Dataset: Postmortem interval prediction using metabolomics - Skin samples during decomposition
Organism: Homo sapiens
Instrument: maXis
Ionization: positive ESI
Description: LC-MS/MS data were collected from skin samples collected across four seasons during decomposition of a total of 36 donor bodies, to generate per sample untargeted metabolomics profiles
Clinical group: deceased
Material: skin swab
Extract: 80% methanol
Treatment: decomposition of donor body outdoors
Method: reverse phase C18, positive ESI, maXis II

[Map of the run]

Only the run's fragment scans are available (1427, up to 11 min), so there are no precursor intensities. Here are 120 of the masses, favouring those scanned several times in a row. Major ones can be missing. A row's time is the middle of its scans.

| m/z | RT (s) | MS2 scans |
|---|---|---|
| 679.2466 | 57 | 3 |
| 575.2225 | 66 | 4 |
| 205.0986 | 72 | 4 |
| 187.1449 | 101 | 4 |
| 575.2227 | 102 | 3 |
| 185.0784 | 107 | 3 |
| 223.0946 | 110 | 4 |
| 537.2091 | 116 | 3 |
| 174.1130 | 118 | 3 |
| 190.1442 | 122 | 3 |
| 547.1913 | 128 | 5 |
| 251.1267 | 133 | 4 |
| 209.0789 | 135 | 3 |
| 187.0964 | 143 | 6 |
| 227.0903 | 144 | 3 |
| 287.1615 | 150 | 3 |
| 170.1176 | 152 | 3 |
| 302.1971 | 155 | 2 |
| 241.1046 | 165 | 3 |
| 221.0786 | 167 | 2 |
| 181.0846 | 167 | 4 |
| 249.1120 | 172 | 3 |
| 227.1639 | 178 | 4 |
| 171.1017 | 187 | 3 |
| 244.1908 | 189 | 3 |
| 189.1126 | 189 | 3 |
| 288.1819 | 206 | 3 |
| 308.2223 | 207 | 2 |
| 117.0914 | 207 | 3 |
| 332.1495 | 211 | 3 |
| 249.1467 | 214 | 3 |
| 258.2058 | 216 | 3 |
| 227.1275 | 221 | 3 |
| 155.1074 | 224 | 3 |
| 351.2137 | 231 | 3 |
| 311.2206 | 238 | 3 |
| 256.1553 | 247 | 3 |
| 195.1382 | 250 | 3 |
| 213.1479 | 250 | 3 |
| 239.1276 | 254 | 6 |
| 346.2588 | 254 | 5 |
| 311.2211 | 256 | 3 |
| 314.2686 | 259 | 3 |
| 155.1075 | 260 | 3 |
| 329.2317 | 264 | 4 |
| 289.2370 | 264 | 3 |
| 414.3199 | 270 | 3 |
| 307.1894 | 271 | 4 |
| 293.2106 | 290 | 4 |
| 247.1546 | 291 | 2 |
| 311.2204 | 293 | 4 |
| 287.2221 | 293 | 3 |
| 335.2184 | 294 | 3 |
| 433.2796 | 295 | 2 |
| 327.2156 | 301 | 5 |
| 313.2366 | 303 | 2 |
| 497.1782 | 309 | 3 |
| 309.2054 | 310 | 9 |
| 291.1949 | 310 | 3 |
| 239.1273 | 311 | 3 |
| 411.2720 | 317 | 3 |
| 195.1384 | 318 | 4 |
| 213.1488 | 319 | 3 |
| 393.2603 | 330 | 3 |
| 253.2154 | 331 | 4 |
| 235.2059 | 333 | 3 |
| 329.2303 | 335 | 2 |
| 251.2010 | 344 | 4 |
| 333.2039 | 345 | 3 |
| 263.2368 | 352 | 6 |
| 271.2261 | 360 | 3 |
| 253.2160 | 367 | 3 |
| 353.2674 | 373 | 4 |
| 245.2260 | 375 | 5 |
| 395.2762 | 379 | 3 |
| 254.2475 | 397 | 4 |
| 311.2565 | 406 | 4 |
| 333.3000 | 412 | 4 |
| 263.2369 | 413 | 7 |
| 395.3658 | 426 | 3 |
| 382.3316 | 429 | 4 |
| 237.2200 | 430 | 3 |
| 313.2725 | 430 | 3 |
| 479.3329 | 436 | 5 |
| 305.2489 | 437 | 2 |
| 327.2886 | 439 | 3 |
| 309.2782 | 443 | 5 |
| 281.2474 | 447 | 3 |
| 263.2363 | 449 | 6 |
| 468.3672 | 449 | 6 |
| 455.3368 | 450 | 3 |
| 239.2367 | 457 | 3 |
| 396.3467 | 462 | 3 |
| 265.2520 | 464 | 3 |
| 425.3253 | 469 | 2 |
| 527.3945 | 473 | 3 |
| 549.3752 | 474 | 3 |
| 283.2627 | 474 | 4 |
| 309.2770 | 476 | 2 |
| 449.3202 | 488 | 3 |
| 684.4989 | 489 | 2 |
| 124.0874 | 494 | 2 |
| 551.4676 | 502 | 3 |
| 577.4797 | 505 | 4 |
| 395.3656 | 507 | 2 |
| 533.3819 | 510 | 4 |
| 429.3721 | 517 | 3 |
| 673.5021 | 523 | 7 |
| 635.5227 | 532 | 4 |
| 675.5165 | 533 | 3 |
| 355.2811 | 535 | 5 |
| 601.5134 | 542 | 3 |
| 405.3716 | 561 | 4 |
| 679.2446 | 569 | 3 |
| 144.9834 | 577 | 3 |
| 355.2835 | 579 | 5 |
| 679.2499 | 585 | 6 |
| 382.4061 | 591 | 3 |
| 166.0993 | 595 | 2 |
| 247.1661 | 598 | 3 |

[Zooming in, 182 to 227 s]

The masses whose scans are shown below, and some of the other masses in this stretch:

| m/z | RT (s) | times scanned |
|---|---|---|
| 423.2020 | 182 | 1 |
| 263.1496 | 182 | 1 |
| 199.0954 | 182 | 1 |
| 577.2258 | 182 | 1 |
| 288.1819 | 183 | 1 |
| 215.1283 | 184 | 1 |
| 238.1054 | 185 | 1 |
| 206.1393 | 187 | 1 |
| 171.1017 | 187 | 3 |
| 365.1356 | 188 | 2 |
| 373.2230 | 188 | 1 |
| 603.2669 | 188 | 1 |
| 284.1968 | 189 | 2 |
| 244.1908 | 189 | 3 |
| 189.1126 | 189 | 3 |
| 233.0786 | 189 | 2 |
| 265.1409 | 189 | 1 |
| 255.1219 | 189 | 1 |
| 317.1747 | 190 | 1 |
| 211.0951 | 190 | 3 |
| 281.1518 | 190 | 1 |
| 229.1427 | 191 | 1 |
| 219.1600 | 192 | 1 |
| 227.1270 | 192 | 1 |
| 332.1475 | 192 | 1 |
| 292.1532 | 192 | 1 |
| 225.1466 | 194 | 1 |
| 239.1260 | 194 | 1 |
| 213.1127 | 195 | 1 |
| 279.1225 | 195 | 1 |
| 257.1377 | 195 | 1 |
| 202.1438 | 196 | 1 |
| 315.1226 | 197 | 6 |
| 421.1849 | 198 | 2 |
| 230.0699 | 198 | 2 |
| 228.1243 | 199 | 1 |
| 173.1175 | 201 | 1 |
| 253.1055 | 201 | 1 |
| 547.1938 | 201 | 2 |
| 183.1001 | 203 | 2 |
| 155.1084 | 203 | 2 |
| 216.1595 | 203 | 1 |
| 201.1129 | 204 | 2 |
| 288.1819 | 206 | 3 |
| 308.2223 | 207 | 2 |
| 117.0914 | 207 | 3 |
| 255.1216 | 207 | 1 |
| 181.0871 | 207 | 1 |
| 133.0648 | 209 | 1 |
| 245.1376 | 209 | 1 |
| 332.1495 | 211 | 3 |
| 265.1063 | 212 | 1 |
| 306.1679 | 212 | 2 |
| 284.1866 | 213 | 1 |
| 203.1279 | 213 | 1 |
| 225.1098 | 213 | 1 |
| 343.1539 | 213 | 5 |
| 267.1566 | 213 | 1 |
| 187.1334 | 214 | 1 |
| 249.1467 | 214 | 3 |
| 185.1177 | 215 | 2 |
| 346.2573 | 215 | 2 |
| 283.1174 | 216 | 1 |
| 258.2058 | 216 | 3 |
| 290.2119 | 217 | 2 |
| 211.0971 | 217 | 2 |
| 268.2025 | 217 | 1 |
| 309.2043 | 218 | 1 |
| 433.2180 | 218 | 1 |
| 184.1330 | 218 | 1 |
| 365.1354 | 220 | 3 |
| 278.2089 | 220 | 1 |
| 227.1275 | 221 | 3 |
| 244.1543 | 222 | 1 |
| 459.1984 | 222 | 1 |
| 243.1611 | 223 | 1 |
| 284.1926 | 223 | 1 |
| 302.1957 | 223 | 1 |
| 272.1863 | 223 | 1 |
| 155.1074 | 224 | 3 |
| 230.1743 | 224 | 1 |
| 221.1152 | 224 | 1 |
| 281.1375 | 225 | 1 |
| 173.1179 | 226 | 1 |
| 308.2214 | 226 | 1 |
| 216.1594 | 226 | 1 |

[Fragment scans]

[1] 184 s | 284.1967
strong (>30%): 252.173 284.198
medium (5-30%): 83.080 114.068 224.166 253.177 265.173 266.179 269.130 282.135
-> Precursor loses CH4O to 252.173. No formula scored well. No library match.

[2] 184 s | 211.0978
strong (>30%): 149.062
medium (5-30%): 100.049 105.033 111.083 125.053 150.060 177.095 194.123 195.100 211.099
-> Best ion formula, uncertain: C11H15O4+. This scan alone may not settle the call. Some main peaks are unassigned, so the spectrum may be mixed.

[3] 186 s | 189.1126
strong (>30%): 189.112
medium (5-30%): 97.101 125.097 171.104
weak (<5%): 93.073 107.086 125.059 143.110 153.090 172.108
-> [M+H]+ of Azelaic acid (C9H16O4); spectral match. O=C(O)CCCCCCCC(=O)O In shorthand, FA 9:1;O2. Compound class: Lipids and lipid-like molecules > Fatty Acyls.

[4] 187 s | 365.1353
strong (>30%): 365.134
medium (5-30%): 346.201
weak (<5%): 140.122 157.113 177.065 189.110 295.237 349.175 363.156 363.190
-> Best ion formula, uncertain: C20H22NaO5+. Another ion of the same compound would help confirm this.

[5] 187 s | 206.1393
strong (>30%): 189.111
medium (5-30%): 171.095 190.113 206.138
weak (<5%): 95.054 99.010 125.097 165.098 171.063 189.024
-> Elutes with scan 3, and the two masses fit one molecule, C9H16O4, as [M+H]+ there and [M+NH4]+ here. [M+NH4]+ of C9H16O4; best candidate, uncertain: Azelaic acid, O=C(O)CCCCCCCC(=O)O. This scan alone may not settle the call. Confidence 0.62.
Candidates for C9H16O4 [M+NH4]+, with the chance of each:
Azelaic acid, O=C(O)CCCCCCCC(=O)O 0.62
Nonate, CCCCCC(CC(=O)O)C(=O)O 0.03
not listed 0.35

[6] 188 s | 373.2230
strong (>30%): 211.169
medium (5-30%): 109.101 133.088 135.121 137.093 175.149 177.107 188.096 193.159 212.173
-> C19H33O7+; most likely C19H32O7 as [M+H]+. No structure assigned. Confidence 0.92. Likely class: Fatty Acyls.

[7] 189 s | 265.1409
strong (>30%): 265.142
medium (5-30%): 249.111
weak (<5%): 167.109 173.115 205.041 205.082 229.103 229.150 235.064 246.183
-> Best ion formula, uncertain: C15H21O4+. This scan alone may not settle the call.

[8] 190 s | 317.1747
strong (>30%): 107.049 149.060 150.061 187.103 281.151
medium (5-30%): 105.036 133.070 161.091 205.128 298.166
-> C19H25O4+; most likely C19H24O4 as [M+H]+. No structure assigned. Confidence 0.78.

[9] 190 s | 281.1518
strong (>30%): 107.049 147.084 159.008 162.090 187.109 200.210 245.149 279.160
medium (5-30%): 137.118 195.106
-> Best ion formula, uncertain: C19H21O2+. This scan alone may not settle the call.

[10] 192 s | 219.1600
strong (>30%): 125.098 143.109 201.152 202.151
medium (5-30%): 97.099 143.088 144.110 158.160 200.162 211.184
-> Precursor loses H2O to 201.152. No formula scored well. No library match.

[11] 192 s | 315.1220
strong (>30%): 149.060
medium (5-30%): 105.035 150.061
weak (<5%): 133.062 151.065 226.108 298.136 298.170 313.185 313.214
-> C18H19O5+; most likely C18H18O5 as [M+H]+. No structure assigned. This scan alone may not settle the call. Confidence 0.78.

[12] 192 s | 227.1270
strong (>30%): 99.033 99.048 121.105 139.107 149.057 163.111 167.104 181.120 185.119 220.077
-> Precursor loses C2H2O to 185.119, CH2O2 + H2O to 163.111. No formula scored well. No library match.

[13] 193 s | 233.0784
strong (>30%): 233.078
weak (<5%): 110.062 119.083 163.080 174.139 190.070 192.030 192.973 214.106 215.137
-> The ion is C11H14NaO4+. Another ion of the same compound would help confirm this.

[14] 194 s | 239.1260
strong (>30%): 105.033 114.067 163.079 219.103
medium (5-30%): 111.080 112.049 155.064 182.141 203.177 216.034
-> The ion is C13H19O4+. This scan alone may not settle the call.

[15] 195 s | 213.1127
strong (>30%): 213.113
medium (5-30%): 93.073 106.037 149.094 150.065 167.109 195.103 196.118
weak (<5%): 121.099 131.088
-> Precursor loses H2O to 195.103, CH2O2 to 167.109. Best ion formula, uncertain: C11H17O4+.

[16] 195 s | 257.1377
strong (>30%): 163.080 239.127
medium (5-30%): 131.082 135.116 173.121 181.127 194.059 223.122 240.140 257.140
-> Precursor loses H2O to 239.127. Best ion formula, uncertain: C13H21O5+. Another ion of the same compound would help confirm this. Some main peaks are unassigned, so the spectrum may be mixed.

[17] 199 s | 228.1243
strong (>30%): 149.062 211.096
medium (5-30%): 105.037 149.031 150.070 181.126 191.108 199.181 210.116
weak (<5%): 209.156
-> Likely 2-(2-Hydroxyethoxy)ethyl benzoate, O=C(OCCOCCO)c1ccccc1 (C11H14O4, [M+NH4]+). This scan alone may not settle the call. Confidence 0.70.
Candidates for C11H14O4 [M+NH4]+, with the chance of each:
2-(2-Hydroxyethoxy)ethyl benzoate, O=C(OCCOCCO)c1ccccc1 0.70
not listed 0.30

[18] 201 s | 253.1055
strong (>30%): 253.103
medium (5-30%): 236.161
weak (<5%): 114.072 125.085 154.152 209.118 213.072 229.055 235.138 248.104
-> Precursor loses CO2 to 209.118. Best ion formula, uncertain: C11H18NaO5+. Another ion of the same compound would help confirm this.

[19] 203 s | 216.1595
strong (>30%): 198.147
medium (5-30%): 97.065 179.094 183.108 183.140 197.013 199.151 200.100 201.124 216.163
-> Best ion formula, uncertain: C11H22NO3+.

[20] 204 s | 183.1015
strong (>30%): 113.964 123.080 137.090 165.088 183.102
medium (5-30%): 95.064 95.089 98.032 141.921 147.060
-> Precursor loses C2H4O2 to 123.080. The ion is C10H15O3+. This scan alone may not settle the call. Some main peaks are unassigned, so the spectrum may be mixed.

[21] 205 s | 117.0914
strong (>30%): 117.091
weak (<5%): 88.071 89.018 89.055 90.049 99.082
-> Precursor loses H2O to 99.082. Best ion formula, uncertain: C6H13O2+.

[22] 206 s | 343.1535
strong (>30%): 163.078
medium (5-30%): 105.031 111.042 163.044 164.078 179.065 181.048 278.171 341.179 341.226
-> The ion is C20H23O5+. Some main peaks are unassigned, so the spectrum may be mixed.

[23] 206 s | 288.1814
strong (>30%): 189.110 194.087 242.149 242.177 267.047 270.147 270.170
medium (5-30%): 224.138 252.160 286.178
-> Precursor loses H2O to 270.170, 2 H2O to 252.160, CH2O2 to 242.177. Tentative formulas, best first: C14H26NO5+ 0.73. If right, neutral C14H25NO5, [M+H]+. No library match.

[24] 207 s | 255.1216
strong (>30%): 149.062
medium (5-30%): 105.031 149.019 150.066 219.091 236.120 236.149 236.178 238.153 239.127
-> Best ion formula, uncertain: C13H19O5+. This scan alone may not settle the call. Some main peaks are unassigned, so the spectrum may be mixed.

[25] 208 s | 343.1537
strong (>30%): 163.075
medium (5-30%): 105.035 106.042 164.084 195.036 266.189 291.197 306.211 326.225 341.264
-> [M+H]+ of C20H22O5; best candidate, uncertain: Di(propylene glycol) dibenzoate, CC(COCC(C)OC(=O)c1ccccc1)OC(=O)c1ccccc1. Confidence 0.54.
Candidates for C20H22O5 [M+H]+, with the chance of each:
Di(propylene glycol) dibenzoate, CC(COCC(C)OC(=O)c1ccccc1)OC(=O)c1ccccc1 0.54
2-(2-benzoyloxypropoxy)propyl benzoate, CC(COC(=O)c1ccccc1)OCC(C)OC(=O)c1ccccc1 0.04
not listed 0.42

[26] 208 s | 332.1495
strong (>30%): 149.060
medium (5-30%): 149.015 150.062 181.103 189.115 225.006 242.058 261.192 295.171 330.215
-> The ion is C18H22NO5+. This scan alone may not settle the call. Confidence 0.91.

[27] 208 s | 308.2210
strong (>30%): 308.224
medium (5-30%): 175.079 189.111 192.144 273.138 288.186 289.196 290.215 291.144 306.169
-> Best ion formula, uncertain: C18H30NO3+. This scan alone may not settle the call.

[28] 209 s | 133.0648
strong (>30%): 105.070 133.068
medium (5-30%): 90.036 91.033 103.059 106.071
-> Precursor loses CO to 105.070. The ion is C9H9O+. This scan alone may not settle the call. Confidence 0.98.

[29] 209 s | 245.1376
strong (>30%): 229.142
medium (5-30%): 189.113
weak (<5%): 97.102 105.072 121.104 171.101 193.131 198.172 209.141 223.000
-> Best ion formula, uncertain: C12H21O5+. This scan alone may not settle the call.

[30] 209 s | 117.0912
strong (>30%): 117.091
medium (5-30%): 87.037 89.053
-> The ion is C6H13O2+. This scan alone may not settle the call.

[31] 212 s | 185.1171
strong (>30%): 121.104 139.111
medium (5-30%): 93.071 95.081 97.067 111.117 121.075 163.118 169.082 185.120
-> Precursor loses CH2O2 to 139.111, C2H2O3 to 111.117. C10H17O3+; most likely C10H16O3 as [M+H]+. No structure assigned. Confidence 0.76.

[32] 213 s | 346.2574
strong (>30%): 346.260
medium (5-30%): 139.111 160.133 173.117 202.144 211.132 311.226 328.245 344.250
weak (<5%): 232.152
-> Best ion formula, uncertain: C18H36NO5+. This scan alone may not settle the call.

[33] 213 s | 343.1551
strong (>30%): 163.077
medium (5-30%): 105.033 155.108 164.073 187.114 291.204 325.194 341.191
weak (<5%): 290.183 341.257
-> [M+H]+ of C20H22O5; probably Di(propylene glycol) dibenzoate, CC(COCC(C)OC(=O)c1ccccc1)OC(=O)c1ccccc1 or a near isomer. Confidence 0.74.
Candidates for C20H22O5 [M+H]+, with the chance of each:
Di(propylene glycol) dibenzoate, CC(COCC(C)OC(=O)c1ccccc1)OC(=O)c1ccccc1 0.49
2-(2-benzoyloxypropoxy)propyl benzoate, CC(COC(=O)c1ccccc1)OCC(C)OC(=O)c1ccccc1 0.03
not listed 0.48

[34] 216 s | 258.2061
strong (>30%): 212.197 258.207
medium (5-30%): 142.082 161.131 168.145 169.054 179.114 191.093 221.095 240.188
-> The ion is C14H28NO3+. This scan alone may not settle the call.

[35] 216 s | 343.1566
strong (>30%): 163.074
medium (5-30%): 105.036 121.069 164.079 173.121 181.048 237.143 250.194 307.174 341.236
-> Likely Di(propylene glycol) dibenzoate, CC(COCC(C)OC(=O)c1ccccc1)OC(=O)c1ccccc1 (C20H22O5, [M+H]+). This scan alone may not settle the call. Confidence 0.77.
Candidates for C20H22O5 [M+H]+, with the chance of each:
Di(propylene glycol) dibenzoate, CC(COCC(C)OC(=O)c1ccccc1)OC(=O)c1ccccc1 0.77
2-(2-benzoyloxypropoxy)propyl benzoate, CC(COC(=O)c1ccccc1)OCC(C)OC(=O)c1ccccc1 0.04
not listed 0.19

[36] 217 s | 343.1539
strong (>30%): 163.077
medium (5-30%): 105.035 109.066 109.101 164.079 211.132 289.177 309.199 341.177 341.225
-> Fragment formulas: 211.132 C12H19O3+, 163.077 C10H11O2+, 105.035 C7H5O+. [M+H]+ of C20H22O5; best candidate, uncertain: Di(propylene glycol) dibenzoate, CC(COCC(C)OC(=O)c1ccccc1)OC(=O)c1ccccc1. Confidence 0.54. Likely class: Benzene and substituted derivatives.
Candidates for C20H22O5 [M+H]+, with the chance of each:
Di(propylene glycol) dibenzoate, CC(COCC(C)OC(=O)c1ccccc1)OC(=O)c1ccccc1 0.54
2-(2-benzoyloxypropoxy)propyl benzoate, CC(COC(=O)c1ccccc1)OCC(C)OC(=O)c1ccccc1 0.10
3-(3-benzoyloxypropoxy)propyl benzoate, O=C(OCCCOCCCOC(=O)c1ccccc1)c1ccccc1 0.08
not listed 0.28

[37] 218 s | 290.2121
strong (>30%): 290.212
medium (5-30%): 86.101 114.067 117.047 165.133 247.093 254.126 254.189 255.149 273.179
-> Best ion formula, uncertain: C18H28NO2+.

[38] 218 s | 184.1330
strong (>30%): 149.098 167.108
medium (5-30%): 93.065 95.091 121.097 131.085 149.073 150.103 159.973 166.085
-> The ion is C10H18NO2+. Confidence 0.97.

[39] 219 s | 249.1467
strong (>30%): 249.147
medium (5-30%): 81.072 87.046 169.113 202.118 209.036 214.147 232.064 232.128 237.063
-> Best ion formula, uncertain: C15H21O3+. This scan alone may not settle the call.

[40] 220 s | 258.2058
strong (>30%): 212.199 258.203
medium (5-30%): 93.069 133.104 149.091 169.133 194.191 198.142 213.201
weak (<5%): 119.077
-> Precursor loses CH2O2 to 212.199. C14H28NO3+; most likely C14H27NO3 as [M+H]+. No structure assigned. Confidence 0.78.

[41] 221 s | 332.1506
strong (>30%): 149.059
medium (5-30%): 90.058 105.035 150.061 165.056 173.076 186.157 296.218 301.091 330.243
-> The ion is C18H22NO5+. This scan alone may not settle the call. Confidence 0.96.

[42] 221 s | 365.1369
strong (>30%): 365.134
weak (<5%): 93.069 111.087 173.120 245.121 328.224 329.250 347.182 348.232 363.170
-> The ion is C20H22NaO5+. Another ion of the same compound would help confirm this.

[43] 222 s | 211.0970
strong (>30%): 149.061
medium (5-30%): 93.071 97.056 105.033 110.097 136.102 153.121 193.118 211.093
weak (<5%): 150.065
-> Assigned product ions: 149.061 C9H9O2+, 93.071 C7H9+. Best ion formula, uncertain: C11H15O4+. Confidence 0.54.

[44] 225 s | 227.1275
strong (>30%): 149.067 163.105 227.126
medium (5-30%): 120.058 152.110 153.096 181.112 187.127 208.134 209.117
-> Precursor loses H2O to 209.117. Best ion formula, uncertain: C12H19O4+. This scan alone may not settle the call. Some main peaks are unassigned, so the spectrum may be mixed.

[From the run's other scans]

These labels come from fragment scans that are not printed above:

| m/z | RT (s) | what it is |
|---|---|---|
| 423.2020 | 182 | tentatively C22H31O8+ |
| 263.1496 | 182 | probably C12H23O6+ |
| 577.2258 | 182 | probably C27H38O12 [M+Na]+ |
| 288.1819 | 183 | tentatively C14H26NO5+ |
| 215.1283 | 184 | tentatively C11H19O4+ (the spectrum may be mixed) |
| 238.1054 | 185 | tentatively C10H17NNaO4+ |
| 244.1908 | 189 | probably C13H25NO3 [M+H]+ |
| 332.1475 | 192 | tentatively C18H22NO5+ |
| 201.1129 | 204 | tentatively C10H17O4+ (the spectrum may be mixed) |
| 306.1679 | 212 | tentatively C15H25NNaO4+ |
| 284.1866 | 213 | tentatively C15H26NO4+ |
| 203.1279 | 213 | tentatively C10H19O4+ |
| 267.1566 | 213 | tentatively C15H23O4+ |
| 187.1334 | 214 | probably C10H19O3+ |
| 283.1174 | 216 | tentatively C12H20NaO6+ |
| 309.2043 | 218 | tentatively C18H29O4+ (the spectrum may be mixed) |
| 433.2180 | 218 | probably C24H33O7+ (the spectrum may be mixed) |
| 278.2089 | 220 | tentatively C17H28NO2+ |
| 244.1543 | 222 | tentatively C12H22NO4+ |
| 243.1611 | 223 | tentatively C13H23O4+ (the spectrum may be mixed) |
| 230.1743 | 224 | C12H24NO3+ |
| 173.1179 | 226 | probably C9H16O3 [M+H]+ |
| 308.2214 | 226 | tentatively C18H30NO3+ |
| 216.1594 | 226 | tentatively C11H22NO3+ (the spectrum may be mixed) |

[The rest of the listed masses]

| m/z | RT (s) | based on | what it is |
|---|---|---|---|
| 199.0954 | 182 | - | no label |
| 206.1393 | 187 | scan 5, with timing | probably [M+NH4]+ of the molecule that gives 189.1126 (putatively Azelaic acid) |
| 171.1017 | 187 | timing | probably [M+H-H2O]+ of the molecule that gives 189.1126 (putatively Azelaic acid) |
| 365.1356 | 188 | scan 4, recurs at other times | tentatively C20H22NaO5+ (perhaps background, or a peak's tail) |
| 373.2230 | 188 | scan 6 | probably C19H32O7 [M+H]+ |
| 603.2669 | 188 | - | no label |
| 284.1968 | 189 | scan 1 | no label |
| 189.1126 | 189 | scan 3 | putatively Azelaic acid, C9H16O4 [M+H]+ |
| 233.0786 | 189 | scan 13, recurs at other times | probably C11H14NaO4+ (perhaps background, or a peak's tail) |
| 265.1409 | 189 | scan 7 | tentatively C15H21O4+ |
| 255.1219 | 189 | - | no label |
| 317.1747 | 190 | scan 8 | probably C19H24O4 [M+H]+ |
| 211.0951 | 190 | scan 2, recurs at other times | tentatively C11H15O4+ (the spectrum may be mixed) (perhaps background, or a peak's tail) |
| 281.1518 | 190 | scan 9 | tentatively C19H21O2+ |
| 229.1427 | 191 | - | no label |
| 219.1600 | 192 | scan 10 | no label |
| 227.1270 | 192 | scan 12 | no label |
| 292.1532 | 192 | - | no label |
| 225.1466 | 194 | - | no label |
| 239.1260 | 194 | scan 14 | probably C13H19O4+ |
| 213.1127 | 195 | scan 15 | tentatively C11H17O4+ |
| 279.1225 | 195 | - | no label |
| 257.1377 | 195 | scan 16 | tentatively C13H21O5+ (the spectrum may be mixed) |
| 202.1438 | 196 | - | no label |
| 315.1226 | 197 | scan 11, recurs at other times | probably C18H18O5 [M+H]+ (perhaps background, or a peak's tail) |
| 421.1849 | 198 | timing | probably [2M+H]+ of the molecule that gives 228.1243 (likely 2-(2-Hydroxyethoxy)ethyl benzoate), usually a lab contaminant |
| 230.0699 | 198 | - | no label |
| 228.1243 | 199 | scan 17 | likely 2-(2-Hydroxyethoxy)ethyl benzoate, C11H14O4 [M+NH4]+, usually a lab contaminant |
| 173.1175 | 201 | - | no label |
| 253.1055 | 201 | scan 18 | tentatively C11H18NaO5+ |
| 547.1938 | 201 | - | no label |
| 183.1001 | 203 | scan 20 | probably C10H15O3+ (the spectrum may be mixed) |
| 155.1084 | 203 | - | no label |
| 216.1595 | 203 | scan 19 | tentatively C11H22NO3+ |
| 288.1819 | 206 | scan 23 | no label |
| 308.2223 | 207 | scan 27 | tentatively C18H30NO3+ |
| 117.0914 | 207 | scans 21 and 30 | tentatively C6H13O2+ |
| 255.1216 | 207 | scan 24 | tentatively C13H19O5+ (the spectrum may be mixed) |
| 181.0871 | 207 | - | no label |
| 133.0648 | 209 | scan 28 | probably C9H9O+ |
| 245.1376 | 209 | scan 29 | tentatively C12H21O5+ |
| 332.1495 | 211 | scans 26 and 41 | probably C18H22NO5+ |
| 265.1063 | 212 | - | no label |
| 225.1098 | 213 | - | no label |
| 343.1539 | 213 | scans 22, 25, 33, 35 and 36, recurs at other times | likely Di(propylene glycol) dibenzoate or an isomer, C20H22O5 [M+H]+, usually a lab contaminant (perhaps background, or a peak's tail) |
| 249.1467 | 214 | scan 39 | tentatively C15H21O3+ |
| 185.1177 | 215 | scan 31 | probably C10H16O3 [M+H]+ |
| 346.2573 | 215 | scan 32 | tentatively C18H36NO5+ |
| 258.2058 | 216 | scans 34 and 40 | probably C14H27NO3 [M+H]+ |
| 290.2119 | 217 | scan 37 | tentatively C18H28NO2+ |
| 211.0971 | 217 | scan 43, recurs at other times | tentatively C11H15O4+ (perhaps background, or a peak's tail) |
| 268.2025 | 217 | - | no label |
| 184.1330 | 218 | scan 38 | C10H18NO2+ |
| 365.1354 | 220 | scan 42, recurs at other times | probably C20H22NaO5+ (perhaps background, or a peak's tail) |
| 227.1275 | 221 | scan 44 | tentatively C12H19O4+ (the spectrum may be mixed) |
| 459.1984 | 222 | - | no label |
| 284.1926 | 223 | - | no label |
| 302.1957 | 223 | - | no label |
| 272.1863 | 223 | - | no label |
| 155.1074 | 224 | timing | probably [M+H-H2O]+ of the molecule that gives 173.1179 (C9H16O3) |
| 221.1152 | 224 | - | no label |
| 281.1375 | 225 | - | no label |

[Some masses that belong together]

- At 189 s, 3 masses probably come from one molecule, putatively Azelaic acid (C9H16O4): 189.1126 [M+H]+, 206.1393 [M+NH4]+ and 171.1017 [M+H-H2O]+.
- At 199 s, 2 masses probably come from one molecule, likely 2-(2-Hydroxyethoxy)ethyl benzoate (C11H14O4), usually a lab contaminant: 228.1243 [M+NH4]+ and 421.1849 [2M+H]+.
- At 226 s, 2 masses probably come from one molecule, C9H16O3: 173.1179 [M+H]+ and 155.1074 [M+H-H2O]+.